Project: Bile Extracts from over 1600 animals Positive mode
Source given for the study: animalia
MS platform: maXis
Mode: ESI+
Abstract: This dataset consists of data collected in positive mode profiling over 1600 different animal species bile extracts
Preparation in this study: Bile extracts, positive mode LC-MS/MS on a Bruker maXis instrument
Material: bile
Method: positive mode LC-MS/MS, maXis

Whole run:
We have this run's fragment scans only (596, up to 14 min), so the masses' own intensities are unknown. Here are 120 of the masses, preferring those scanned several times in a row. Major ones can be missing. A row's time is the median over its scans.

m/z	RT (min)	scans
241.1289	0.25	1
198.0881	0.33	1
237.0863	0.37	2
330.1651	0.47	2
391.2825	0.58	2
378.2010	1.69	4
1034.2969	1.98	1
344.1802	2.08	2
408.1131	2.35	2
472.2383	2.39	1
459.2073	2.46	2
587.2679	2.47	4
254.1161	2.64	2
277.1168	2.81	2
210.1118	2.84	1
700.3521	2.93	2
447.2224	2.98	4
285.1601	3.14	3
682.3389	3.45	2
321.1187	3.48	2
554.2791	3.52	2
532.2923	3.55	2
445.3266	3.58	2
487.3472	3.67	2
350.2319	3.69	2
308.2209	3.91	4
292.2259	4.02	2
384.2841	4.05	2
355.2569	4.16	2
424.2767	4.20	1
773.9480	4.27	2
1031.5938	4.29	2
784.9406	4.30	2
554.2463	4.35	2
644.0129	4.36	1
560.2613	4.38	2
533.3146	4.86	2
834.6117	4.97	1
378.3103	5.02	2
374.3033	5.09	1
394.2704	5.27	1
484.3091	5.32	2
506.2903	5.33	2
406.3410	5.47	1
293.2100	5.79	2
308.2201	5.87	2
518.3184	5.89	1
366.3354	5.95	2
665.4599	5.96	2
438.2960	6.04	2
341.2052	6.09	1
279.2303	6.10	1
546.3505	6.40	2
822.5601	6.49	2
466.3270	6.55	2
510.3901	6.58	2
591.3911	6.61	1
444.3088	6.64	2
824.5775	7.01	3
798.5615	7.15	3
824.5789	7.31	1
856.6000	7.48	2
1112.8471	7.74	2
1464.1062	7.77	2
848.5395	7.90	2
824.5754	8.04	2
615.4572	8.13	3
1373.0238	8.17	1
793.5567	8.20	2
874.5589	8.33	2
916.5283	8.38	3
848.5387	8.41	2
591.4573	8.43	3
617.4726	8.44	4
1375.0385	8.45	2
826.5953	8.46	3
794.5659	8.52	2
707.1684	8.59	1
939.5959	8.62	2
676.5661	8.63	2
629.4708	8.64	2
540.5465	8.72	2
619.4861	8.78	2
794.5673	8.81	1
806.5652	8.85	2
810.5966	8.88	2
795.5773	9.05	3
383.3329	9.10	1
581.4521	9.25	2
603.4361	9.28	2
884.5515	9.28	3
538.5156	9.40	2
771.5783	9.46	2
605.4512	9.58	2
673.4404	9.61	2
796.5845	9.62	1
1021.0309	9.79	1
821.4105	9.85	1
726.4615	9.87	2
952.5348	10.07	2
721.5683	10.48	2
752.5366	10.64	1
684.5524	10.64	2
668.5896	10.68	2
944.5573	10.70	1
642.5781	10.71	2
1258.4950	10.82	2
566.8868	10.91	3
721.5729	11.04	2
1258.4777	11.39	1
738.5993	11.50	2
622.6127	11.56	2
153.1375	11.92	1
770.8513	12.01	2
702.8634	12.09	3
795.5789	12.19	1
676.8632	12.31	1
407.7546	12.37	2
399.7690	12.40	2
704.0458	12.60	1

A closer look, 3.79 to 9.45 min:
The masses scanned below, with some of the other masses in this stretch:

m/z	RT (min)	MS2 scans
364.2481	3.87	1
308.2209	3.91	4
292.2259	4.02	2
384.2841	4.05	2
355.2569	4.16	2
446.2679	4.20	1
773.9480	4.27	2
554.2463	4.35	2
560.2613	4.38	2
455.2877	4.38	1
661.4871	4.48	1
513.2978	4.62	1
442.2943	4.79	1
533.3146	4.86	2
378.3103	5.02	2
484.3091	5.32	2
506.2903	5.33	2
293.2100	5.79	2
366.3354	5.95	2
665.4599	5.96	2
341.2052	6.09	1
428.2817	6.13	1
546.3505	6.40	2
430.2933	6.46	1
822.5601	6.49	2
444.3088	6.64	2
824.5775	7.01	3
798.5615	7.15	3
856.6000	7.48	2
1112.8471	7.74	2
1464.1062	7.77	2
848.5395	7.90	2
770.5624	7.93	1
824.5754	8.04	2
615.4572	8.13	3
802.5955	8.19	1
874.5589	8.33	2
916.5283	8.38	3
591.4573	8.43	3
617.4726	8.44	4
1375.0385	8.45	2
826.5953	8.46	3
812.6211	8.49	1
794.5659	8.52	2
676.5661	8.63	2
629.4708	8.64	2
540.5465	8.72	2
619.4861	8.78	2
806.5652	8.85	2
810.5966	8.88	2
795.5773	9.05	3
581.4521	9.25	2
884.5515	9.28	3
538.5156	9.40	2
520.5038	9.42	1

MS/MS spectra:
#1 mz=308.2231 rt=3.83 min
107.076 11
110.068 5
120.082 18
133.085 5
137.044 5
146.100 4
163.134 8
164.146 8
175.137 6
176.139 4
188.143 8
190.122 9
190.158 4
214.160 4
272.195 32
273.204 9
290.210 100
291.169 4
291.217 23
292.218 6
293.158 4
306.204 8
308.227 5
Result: Ion formula probably C18H30NO3+.
Peak assignments: 120.082: C8H10N+; 163.134: C8H19O3+; 188.143: C13H18N+; 190.122: C12H16NO+; 190.158: C13H20N+; 214.160: C15H20N+; 290.210: C18H28NO2+

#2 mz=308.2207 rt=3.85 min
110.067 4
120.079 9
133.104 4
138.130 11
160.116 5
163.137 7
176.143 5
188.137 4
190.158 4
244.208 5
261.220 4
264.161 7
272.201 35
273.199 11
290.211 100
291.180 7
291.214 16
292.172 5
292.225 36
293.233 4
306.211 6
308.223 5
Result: Likely formula C18H29NO3 ([M+H]+, ion C18H30NO3+).
Peak assignments: 176.143: C12H18N+; 190.158: C13H20N+; 244.208: C17H26N+; 264.161: C15H22NO3+; 272.201: C18H26NO+; 290.211: C18H28NO2+; 308.223: C18H30NO3+ (precursor)

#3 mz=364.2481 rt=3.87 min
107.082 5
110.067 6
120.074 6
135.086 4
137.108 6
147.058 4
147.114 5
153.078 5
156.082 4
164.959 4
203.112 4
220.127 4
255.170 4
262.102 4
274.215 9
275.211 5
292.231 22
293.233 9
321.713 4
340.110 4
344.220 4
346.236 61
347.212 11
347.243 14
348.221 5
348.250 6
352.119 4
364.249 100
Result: Ion formula probably C21H34NO4+.
Peak assignments: 156.082: C11H10N+; 274.215: C18H28NO+; 346.236: C21H32NO3+; 364.249: C21H34NO4+ (precursor)

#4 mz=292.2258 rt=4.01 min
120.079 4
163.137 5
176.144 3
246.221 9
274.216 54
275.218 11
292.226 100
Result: Likely formula C18H29NO2 ([M+H]+, ion C18H30NO2+).
Peak assignments: 120.079: C8H10N+; 176.144: C12H18N+; 246.221: C17H28N+; 274.216: C18H28NO+; 292.226: C18H30NO2+ (precursor)

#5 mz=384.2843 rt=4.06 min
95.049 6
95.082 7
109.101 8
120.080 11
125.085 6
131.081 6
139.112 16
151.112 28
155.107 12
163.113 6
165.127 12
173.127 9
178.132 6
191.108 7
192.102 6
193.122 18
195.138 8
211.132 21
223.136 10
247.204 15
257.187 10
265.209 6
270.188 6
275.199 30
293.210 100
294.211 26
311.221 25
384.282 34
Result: Fragments with one fitting formula: 109.101 C8H13+. Tentative formulas, best first: C20H38N3O4+ 0.37.

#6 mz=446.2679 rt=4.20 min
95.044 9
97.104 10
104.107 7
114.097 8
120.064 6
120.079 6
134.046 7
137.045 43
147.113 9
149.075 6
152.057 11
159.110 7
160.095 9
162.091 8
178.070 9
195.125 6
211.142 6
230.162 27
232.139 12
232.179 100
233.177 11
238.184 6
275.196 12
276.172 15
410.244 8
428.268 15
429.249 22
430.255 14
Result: Fragments with one fitting formula: 120.064 C4H10NO3+, 104.107 C5H14NO+.

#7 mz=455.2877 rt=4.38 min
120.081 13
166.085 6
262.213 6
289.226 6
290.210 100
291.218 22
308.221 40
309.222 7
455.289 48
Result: Likely formula C27H38N2O4 ([M+H]+, ion C27H39N2O4+).
Peak assignments: 120.081: C8H10N+; 166.085: C9H12NO2+; 289.226: C18H29N2O+; 290.210: C18H28NO2+; 308.221: C18H30NO3+; 455.289: C27H39N2O4+ (precursor)

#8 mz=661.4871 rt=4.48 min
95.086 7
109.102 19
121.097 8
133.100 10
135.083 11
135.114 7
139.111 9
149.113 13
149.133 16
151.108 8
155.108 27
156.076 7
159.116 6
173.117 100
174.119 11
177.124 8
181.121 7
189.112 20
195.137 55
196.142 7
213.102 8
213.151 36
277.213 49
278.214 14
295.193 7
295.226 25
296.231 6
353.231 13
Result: Ion formula probably C36H69O10+.
Peak assignments: 95.086: C7H11+; 109.102: C8H13+; 133.100: C10H13+; 139.111: C9H15O+; 149.133: C11H17+; 155.108: C9H15O2+; 159.116: C12H15+; 173.117: C9H17O3+; 181.121: C11H17O2+; 189.112: C9H17O4+; 195.137: C12H19O2+; 277.213: C18H29O2+; 295.193: C17H27O4+; 295.226: C18H31O3+; 353.231: C20H33O5+

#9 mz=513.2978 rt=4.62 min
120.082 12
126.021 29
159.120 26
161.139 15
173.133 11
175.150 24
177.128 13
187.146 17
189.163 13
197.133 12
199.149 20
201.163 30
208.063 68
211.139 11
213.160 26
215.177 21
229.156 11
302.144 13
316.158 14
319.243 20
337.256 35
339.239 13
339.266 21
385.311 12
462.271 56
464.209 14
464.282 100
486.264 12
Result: Fragments with one fitting formula: 161.139 C6H17N4O+. Tentative formulas, best first: C26H45N2O6S+ 0.13.

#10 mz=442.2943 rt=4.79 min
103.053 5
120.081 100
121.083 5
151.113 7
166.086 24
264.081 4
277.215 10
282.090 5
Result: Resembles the [M+H]+ spectrum of FA 18:3 amide of phenylalanine (m/z 426.3003); the precursor differs by +O. Likely C27H39NO4, observed as [M+H]+. Likely change: an extra oxygen (hydroxylated or oxidized form). The link is tentative.
Peak assignments: 103.053: C8H7+; 120.081: C8H10N+; 151.113: C10H15O+; 166.086: C9H12NO2+; 277.215: C18H29O2+

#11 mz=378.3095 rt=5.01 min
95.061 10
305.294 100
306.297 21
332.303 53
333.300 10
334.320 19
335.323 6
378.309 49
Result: Likely formula C22H39N3O2 ([M+H]+, ion C22H40N3O2+). Class: Carboxylic acids and derivatives.
Chance of each structure for C22H39N3O2 [M+H]+: CCCCCCCCCCCCCCCC1NC(C(=O)O)Cc2[nH]cnc21 (in silico), p=0.19; not listed, p=0.81
Peak assignments: 95.061: C5H7N2+; 305.294: C20H37N2+; 332.303: C21H38N3+; 334.320: C21H40N3+; 378.309: C22H40N3O2+ (precursor)

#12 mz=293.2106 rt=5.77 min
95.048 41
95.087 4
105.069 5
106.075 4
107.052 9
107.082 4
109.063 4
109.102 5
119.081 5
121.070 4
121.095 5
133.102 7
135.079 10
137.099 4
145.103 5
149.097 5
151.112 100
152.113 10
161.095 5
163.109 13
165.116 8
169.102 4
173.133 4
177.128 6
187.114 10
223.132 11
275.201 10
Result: Ion formula probably C18H29O3+.
Peak assignments: 95.048: C6H7O+; 105.069: C8H9+; 109.063: C7H9O+; 109.102: C8H13+; 133.102: C10H13+; 135.079: C9H11O+; 145.103: C11H13+; 149.097: C10H13O+; 151.112: C10H15O+; 161.095: C11H13O+; 163.109: C11H15O+; 173.133: C13H17+; 177.128: C12H17O+; 223.132: C13H19O3+; 275.201: C18H27O2+

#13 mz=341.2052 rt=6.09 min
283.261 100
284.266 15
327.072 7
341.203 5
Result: Ion formula probably C20H30NaO3+. Another ion of the same compound would help confirm this. Some main peaks are unassigned, so the spectrum may be mixed.

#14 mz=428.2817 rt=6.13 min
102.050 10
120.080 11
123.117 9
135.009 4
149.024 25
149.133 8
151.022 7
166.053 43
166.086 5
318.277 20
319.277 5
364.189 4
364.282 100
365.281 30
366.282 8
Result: Likely formula C23H41NO4S ([M+H]+, ion C23H42NO4S+). Class: Carboxylic acids and derivatives.
Peak assignments: 120.080: C8H10N+; 123.117: C9H15+; 149.133: C11H17+; 151.022: C8H7OS+; 166.053: C5H12NO3S+; 166.086: C9H12NO2+; 318.277: C21H36NO+; 364.282: C22H38NO3+

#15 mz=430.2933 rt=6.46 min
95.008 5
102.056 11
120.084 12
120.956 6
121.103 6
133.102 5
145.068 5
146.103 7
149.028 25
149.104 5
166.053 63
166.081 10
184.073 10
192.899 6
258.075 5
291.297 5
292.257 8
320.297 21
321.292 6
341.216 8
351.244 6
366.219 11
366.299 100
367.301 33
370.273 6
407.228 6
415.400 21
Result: Likely formula C23H43NO4S ([M+H]+, ion C23H44NO4S+). Class: Carboxylic acids and derivatives. This scan alone may not settle the call.
Peak assignments: 102.056: C4H8NO2+; 120.084: C5H14NS+; 133.102: C10H13+; 145.068: C7H13OS+; 149.028: C5H9O3S+; 166.053: C5H12NO3S+; 320.297: C21H38NO+; 366.299: C22H40NO3+; 370.273: C21H40NO2S+

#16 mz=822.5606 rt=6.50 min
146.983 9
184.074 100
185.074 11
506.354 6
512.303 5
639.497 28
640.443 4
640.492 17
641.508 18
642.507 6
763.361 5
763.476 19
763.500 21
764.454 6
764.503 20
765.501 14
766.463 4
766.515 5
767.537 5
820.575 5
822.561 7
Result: A weak lead: PC 38:6;O, C46H80NO9P, [M+H]+. This scan alone may not settle the call.
Peak assignments: 146.983: C4H4O4P+; 506.354: C26H53NO6P+; 765.501: C43H74O9P+; 822.561: C46H81NO9P+ (precursor)

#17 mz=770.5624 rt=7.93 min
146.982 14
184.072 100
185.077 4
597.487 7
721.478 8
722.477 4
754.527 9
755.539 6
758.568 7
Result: Likely formula C43H80NO8P ([M+H]+, ion C43H81NO8P+).
Peak assignments: 146.982: C4H4O4P+; 184.072: C5H15NO4P+; 597.487: C32H70O7P+; 754.527: C42H77NO8P+

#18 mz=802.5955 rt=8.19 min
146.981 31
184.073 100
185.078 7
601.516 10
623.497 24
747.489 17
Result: Likely formula C44H84NO9P ([M+H]+, ion C44H85NO9P+).
Peak assignments: 184.073: C5H15NO4P+; 601.516: C39H69O4+

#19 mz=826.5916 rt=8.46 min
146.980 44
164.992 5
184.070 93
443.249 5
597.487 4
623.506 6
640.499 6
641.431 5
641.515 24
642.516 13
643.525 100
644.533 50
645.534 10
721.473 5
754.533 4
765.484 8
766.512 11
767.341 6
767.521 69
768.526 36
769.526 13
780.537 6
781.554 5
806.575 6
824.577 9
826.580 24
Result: Formula only (level 4): C44H86NO9P, [M+Na]+.
Peak assignments: 146.980: C2H5NaO4P+; 164.992: C2H7NaO5P+; 767.521: C41H77NaO9P+

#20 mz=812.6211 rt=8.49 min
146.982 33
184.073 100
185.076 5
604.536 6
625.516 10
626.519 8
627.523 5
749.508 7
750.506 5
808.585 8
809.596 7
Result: Likely formula C46H86NO8P ([M+H]+, ion C46H87NO8P+). Class: Glycerophospholipids.
Peak assignments: 184.073: C5H15NO4P+; 604.536: C35H75NO4P+; 625.516: C34H74O7P+; 626.519: C37H73NO4P+

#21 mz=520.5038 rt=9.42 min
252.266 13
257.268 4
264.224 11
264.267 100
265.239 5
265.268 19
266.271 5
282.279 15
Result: C34H67NO3, seen as [M+H-H2O]+: Cer 18:1;O2/16:0. (ceramide).
Peak assignments: 252.266: C17H34N+; 264.267: C18H34N+; 282.279: C18H36NO+

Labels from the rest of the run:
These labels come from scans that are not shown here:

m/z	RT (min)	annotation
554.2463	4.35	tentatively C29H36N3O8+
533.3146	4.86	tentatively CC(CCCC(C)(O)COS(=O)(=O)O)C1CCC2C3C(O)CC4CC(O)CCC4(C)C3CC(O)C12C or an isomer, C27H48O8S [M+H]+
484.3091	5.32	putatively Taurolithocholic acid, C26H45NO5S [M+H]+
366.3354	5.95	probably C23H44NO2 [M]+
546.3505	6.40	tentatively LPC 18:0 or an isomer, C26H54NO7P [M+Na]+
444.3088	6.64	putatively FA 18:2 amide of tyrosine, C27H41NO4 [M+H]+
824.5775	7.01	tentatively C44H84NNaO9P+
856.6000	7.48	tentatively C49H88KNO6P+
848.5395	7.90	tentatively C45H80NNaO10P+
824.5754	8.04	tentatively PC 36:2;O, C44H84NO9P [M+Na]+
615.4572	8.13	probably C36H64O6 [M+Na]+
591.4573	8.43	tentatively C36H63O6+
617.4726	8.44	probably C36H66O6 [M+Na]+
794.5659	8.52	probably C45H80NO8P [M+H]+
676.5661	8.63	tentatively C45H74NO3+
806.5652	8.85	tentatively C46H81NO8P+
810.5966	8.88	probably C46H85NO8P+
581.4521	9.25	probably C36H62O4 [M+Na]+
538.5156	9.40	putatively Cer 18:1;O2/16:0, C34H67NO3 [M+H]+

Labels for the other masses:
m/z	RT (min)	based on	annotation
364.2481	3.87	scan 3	tentatively C21H34NO4+
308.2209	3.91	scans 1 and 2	probably C18H29NO3 [M+H]+
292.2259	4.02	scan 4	probably C18H29NO2 [M+H]+
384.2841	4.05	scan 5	unlabelled
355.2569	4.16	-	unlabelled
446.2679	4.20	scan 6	unlabelled
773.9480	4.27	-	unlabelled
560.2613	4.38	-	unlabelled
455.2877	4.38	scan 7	probably C27H38N2O4 [M+H]+
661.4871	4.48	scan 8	tentatively C36H69O10+
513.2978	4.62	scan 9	unlabelled
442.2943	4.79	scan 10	probably C27H39NO4 [M+H]+
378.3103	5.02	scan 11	probably C22H39N3O2 [M+H]+
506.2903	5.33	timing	probably [M+Na]+ of the molecule that gives 484.3091 (putatively Taurolithocholic acid)
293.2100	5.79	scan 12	tentatively C18H29O3+
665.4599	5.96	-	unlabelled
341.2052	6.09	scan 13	tentatively C20H30NaO3+ (the spectrum may be mixed)
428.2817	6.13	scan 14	probably C23H41NO4S [M+H]+
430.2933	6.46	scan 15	probably C23H43NO4S [M+H]+
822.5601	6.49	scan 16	tentatively PC 38:6;O, C46H80NO9P [M+H]+
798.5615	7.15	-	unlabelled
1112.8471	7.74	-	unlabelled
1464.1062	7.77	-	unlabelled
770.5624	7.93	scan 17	probably C43H80NO8P [M+H]+
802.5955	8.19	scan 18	probably C44H84NO9P [M+H]+
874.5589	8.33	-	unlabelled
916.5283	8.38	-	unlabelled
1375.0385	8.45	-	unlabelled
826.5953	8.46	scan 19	probably C44H86NO9P [M+Na]+
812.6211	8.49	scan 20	probably C46H86NO8P [M+H]+
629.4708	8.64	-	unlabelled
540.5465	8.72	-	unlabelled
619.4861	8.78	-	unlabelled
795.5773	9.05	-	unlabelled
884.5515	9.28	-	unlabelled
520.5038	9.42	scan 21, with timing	probably [M+H-H2O]+ of the molecule that gives 538.5156 (putatively Cer 18:1;O2/16:0)

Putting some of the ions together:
- At 5.32 min, 2 masses probably come from one molecule, putatively Taurolithocholic acid (C26H45NO5S): 484.3091 [M+H]+ and 506.2903 [M+Na]+.
- At 9.40 min, 2 masses probably come from one molecule, putatively Cer 18:1;O2/16:0 (C34H67NO3): 538.5156 [M+H]+ and 520.5038 [M+H-H2O]+.